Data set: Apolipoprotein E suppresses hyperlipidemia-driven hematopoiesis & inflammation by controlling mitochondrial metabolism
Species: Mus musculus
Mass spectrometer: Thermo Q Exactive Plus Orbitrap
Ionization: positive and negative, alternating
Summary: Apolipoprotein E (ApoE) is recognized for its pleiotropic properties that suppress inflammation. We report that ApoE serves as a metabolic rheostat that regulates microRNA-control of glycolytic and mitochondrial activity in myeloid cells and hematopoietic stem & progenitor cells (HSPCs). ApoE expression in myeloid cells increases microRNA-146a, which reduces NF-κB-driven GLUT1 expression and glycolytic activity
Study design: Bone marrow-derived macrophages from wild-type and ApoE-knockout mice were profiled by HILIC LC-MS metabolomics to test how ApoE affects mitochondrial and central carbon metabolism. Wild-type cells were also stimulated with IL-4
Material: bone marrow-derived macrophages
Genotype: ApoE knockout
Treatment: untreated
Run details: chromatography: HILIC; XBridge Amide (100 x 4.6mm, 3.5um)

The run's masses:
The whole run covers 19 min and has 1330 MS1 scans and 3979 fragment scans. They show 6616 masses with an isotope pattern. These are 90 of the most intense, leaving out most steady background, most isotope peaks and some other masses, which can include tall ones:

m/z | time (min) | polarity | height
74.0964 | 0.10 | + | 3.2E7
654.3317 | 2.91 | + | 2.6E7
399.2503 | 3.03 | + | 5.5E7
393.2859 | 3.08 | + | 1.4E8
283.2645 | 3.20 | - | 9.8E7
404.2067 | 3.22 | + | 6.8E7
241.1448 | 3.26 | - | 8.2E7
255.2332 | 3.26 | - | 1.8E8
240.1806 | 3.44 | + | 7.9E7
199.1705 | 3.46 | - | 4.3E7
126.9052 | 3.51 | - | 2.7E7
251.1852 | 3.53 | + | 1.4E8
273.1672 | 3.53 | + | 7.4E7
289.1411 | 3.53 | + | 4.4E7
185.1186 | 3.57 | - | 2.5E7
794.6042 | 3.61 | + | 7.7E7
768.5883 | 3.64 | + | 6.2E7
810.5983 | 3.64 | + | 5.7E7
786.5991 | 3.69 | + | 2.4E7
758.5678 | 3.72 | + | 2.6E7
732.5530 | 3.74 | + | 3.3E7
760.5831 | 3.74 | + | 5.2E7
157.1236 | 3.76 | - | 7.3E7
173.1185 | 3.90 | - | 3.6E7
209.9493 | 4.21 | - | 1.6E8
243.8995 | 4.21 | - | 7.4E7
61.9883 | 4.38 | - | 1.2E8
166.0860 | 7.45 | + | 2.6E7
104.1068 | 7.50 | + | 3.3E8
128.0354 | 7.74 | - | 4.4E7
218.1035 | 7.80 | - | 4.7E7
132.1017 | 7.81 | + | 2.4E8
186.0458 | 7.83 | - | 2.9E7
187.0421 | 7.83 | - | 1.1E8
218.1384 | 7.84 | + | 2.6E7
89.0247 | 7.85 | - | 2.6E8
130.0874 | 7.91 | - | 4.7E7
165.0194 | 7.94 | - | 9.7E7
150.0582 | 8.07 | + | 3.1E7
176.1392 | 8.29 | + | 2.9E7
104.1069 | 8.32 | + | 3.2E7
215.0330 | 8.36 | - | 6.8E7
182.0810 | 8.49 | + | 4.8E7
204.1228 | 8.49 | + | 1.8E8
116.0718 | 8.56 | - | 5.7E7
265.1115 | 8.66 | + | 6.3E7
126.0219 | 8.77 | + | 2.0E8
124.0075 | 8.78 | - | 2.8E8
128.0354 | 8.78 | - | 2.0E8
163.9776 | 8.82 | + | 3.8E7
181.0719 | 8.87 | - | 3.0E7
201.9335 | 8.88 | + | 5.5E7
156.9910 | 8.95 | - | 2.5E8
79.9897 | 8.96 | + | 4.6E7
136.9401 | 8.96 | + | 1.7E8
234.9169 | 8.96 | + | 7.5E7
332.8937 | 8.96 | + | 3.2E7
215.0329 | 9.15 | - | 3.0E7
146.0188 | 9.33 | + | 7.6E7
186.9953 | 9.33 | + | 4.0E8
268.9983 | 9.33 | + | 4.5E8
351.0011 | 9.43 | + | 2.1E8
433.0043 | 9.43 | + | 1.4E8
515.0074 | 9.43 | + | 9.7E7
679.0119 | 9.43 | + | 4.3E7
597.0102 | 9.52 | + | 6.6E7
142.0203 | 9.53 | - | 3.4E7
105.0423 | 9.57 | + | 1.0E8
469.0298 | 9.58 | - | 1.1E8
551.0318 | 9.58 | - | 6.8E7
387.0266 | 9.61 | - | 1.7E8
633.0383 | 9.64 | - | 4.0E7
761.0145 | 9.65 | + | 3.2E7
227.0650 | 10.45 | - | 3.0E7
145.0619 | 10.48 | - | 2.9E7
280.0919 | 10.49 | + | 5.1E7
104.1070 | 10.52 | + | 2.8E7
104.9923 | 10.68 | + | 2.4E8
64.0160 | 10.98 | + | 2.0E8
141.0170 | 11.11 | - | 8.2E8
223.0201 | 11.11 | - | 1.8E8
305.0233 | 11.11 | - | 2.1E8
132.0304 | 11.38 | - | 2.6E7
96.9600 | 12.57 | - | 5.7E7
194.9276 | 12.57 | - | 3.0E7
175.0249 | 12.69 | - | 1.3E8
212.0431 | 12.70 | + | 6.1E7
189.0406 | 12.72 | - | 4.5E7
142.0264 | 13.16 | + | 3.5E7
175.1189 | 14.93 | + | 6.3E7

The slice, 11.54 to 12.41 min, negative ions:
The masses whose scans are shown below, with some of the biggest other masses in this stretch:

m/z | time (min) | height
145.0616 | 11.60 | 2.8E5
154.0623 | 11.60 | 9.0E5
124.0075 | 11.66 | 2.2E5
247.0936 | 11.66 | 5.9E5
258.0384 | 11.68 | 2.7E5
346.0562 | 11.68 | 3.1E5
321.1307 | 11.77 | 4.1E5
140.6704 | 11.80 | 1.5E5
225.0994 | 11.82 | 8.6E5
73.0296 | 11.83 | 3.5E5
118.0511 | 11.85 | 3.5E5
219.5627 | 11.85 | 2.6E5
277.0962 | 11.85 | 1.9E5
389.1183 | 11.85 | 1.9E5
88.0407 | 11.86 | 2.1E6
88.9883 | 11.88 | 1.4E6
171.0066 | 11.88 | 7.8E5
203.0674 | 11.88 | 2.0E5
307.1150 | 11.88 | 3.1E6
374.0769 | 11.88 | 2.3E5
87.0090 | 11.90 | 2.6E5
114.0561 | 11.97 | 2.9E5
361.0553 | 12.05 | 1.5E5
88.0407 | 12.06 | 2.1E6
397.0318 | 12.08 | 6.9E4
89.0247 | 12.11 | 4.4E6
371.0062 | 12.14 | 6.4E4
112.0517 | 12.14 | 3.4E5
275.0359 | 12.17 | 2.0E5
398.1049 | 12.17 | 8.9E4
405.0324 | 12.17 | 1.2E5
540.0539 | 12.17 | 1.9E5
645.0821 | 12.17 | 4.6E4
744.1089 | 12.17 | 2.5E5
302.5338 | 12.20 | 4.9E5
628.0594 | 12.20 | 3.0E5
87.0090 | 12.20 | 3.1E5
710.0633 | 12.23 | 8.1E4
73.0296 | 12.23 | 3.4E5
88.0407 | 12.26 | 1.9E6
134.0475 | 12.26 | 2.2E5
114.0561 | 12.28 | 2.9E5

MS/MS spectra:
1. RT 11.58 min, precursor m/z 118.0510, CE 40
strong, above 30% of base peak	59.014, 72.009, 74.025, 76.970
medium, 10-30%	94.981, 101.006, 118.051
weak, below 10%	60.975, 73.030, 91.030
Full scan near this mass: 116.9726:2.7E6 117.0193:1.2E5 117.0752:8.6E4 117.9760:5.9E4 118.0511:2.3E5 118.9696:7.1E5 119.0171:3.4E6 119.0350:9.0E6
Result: Ion C4H8NO3-, likely [M-H]- of C4H9NO3; structure open.
Chance of each structure for C4H9NO3 [M-H]-: .gamma.-Amino-.beta.-hydroxybutyric acid, NCC(O)CC(=O)O (0.38); threonine, CC(O)C(N)C(=O)O (0.11); N-ethoxy-N-hydroxyacetamide, CCON(O)C(C)=O (0.05); N-hydroxy-N-(2-hydroxyethyl)acetamide, CC(=O)N(O)CCO (0.03); something else (0.43)
Peak assignments: 59.014 C2H3O2-; 72.009 C2H2NO2-; 73.030 C3H5O2-; 74.025 C2H4NO2-; 118.051 precursor

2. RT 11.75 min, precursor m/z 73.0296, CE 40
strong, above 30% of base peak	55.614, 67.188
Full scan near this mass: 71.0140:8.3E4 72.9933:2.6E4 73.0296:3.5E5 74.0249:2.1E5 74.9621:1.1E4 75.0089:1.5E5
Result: Best ion formula, uncertain: C3H5O2-. A better scan would help confirm this. Some main peaks are unassigned, so the spectrum may be mixed.

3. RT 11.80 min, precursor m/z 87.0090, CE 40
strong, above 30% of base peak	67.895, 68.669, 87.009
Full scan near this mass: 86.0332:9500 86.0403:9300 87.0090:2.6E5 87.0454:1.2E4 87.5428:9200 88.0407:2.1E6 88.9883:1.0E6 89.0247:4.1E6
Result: Best ion formula, uncertain: C3H3O3-. A better scan would help confirm this.

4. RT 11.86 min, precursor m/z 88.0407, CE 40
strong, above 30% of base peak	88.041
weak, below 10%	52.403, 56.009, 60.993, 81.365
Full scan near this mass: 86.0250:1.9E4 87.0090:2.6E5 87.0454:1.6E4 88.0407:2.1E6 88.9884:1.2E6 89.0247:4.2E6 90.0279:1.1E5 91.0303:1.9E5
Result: Best ion formula, uncertain: C3H6NO2-. A better scan would help confirm this.

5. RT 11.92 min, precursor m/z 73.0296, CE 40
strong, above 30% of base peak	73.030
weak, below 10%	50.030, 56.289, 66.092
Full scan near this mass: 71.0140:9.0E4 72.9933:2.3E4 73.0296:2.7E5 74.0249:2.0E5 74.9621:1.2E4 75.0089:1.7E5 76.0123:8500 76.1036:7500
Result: Composition C3H5O2-; not identified further. Possibly formed in the source.

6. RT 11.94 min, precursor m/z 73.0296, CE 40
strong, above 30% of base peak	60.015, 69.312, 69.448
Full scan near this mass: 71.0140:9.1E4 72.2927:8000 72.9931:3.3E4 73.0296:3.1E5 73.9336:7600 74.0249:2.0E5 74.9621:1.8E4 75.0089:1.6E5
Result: Composition C3H5O2-; not identified further. Possibly formed in the source. Some main peaks are unassigned, so the spectrum may be mixed.

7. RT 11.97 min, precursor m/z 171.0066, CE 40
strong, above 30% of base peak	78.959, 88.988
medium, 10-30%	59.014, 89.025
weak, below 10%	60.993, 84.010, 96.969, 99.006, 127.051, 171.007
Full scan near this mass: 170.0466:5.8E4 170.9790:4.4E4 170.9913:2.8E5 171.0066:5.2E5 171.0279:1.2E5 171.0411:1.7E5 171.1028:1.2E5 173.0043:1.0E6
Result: Composition C3H8O6P-; not identified further.
Peak assignments: 59.014 C2H3O2-; 60.993 CHO3-; 78.959 O3P-; 89.025 C3H5O3-; 96.969 H2O4P-; 171.007 precursor

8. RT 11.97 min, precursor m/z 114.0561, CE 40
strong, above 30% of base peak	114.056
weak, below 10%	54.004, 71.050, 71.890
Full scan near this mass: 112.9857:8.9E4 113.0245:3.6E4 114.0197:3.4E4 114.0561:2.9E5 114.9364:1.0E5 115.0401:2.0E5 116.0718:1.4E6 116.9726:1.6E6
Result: Ion C5H8NO2-, likely [M-H]- of C5H9NO2; structure open.
Peak assignments: 71.050 C4H7O-; 114.056 precursor

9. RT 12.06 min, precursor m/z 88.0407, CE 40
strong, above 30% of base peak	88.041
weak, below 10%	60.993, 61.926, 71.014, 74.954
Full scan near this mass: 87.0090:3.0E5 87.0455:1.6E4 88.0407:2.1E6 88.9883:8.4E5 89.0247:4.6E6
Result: Composition C3H6NO2-; not identified further. Possibly formed in the source.

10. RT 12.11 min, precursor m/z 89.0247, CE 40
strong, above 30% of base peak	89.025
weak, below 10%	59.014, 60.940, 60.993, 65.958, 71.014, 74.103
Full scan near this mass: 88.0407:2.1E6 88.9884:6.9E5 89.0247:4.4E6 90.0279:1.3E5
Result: Ion C3H5O3-, likely [M-H]- of C3H6O3; structure open.
Chance of each structure for C3H6O3 [M-H]-: 3-hydroxypropionic acid, O=C(O)CCO (0.39); Dihydroxyacetone, O=C(CO)CO (0.14); oxetane-2,2-diol, OC1(O)CCO1 (0.03); something else (0.44)
Peak assignments: 59.014 C2H3O2-; 60.993 CHO3-; 71.014 C3H3O2-; 89.025 precursor

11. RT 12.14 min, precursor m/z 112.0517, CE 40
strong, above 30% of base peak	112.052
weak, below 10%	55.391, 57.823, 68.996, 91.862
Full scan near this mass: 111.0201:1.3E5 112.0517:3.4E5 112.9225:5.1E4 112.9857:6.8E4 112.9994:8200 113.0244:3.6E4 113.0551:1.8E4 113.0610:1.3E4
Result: Ion C4H6N3O-, likely [M-H]- of C4H7N3O; structure open.

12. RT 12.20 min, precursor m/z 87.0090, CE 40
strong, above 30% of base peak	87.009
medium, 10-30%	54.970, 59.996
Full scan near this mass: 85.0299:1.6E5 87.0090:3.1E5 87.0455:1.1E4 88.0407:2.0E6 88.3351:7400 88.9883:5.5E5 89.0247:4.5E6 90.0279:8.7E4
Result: Best ion formula, uncertain: C3H3O3-. A better scan would help confirm this.

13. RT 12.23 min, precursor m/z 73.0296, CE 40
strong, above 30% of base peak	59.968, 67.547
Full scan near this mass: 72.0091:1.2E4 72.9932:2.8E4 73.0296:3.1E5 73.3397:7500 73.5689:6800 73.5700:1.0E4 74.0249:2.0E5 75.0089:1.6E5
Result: Best ion formula, uncertain: C3H5O2-. A better scan would help confirm this.

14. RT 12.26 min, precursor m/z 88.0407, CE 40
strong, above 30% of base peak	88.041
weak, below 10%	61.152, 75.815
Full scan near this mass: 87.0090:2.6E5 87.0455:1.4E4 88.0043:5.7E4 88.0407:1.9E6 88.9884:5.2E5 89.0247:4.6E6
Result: Best ion formula, uncertain: C3H6NO2-. A better scan would help confirm this.

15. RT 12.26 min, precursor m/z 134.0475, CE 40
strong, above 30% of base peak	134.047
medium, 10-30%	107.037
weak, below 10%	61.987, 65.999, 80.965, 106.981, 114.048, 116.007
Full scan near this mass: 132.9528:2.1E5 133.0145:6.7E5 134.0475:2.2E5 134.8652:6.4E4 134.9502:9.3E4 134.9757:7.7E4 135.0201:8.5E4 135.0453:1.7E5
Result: Composition C5H4N5-; not identified further.

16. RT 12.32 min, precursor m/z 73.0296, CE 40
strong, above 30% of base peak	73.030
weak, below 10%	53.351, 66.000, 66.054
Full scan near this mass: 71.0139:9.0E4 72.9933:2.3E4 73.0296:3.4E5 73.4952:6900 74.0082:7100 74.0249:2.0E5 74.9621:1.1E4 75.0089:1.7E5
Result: Composition C3H5O2-; not identified further. Possibly formed in the source.

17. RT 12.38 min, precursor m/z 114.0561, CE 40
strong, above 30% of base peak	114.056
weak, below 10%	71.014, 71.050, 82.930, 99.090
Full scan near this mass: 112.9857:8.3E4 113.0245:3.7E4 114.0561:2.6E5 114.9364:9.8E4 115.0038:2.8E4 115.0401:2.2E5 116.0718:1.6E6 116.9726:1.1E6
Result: Ion C5H8NO2-, likely [M-H]- of C5H9NO2; structure open.
Peak assignments: 71.014 C3H3O2-; 71.050 C4H7O-; 114.056 precursor

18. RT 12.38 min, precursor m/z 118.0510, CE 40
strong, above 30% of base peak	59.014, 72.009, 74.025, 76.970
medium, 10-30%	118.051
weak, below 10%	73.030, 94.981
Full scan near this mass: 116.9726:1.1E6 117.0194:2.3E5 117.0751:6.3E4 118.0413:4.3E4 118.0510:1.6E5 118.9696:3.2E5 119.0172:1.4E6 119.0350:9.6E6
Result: Ion C4H8NO3-, likely [M-H]- of C4H9NO3; structure open. Likely class: Carboxylic acids and derivatives.
Chance of each structure for C4H9NO3 [M-H]-: threonine, CC(O)C(N)C(=O)O (0.21); N-hydroxy-N-(2-hydroxyethyl)acetamide, CC(=O)N(O)CCO (0.09); .gamma.-Amino-.beta.-hydroxybutyric acid, NCC(O)CC(=O)O (0.08); N-ethoxy-N-hydroxyacetamide, CCON(O)C(C)=O (0.08); N-hydroxy-N-(1-hydroxyethyl)acetamide, CC(=O)N(O)C(C)O (0.05); something else (0.49)
Peak assignments: 59.014 C2H3O2-; 72.009 C2H2NO2-; 73.030 C3H5O2-; 74.025 C2H4NO2-; 118.051 precursor

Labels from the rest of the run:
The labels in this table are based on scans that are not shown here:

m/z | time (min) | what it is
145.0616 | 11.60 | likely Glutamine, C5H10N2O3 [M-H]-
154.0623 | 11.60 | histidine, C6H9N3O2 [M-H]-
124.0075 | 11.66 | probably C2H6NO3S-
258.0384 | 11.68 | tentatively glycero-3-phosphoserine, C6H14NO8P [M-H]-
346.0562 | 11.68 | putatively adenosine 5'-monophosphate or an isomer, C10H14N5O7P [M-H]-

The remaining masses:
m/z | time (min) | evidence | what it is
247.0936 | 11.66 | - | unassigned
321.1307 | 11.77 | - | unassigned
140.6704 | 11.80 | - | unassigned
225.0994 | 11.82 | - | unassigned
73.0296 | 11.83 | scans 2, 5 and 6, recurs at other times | tentatively C3H5O2- (the spectrum may be mixed) (perhaps background, or a peak's tail)
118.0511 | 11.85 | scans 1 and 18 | probably C4H9NO3 [M-H]-
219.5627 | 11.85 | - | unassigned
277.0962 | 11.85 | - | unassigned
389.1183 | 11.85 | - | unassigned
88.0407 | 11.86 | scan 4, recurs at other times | tentatively C3H6NO2- (perhaps background, or a peak's tail)
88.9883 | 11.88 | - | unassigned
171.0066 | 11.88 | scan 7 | C3H8O6P-
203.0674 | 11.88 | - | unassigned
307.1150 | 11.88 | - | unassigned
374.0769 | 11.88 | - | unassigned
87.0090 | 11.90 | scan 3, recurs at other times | tentatively C3H3O3- (perhaps background, or a peak's tail)
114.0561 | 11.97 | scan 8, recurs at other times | probably C5H9NO2 [M-H]- (perhaps background, or a peak's tail)
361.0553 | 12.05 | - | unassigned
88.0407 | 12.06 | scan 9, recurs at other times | probably C3H6NO2- (perhaps background, or a peak's tail)
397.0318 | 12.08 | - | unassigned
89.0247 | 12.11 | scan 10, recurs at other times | probably C3H6O3 [M-H]- (perhaps background, or a peak's tail)
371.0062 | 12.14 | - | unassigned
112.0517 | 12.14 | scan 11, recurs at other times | probably C4H7N3O [M-H]- (perhaps background, or a peak's tail)
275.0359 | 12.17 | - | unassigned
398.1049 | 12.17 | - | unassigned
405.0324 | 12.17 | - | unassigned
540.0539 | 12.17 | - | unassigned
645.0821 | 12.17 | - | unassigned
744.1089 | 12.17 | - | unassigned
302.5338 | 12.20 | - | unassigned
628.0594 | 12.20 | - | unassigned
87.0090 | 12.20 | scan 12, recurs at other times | tentatively C3H3O3- (perhaps background, or a peak's tail)
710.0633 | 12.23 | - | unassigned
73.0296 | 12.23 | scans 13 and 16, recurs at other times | tentatively C3H5O2- (perhaps background, or a peak's tail)
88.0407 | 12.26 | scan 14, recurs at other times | tentatively C3H6NO2- (perhaps background, or a peak's tail)
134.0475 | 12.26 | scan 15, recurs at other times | probably C5H4N5- (perhaps background, or a peak's tail)
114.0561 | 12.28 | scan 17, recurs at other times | probably C5H9NO2 [M-H]- (perhaps background, or a peak's tail)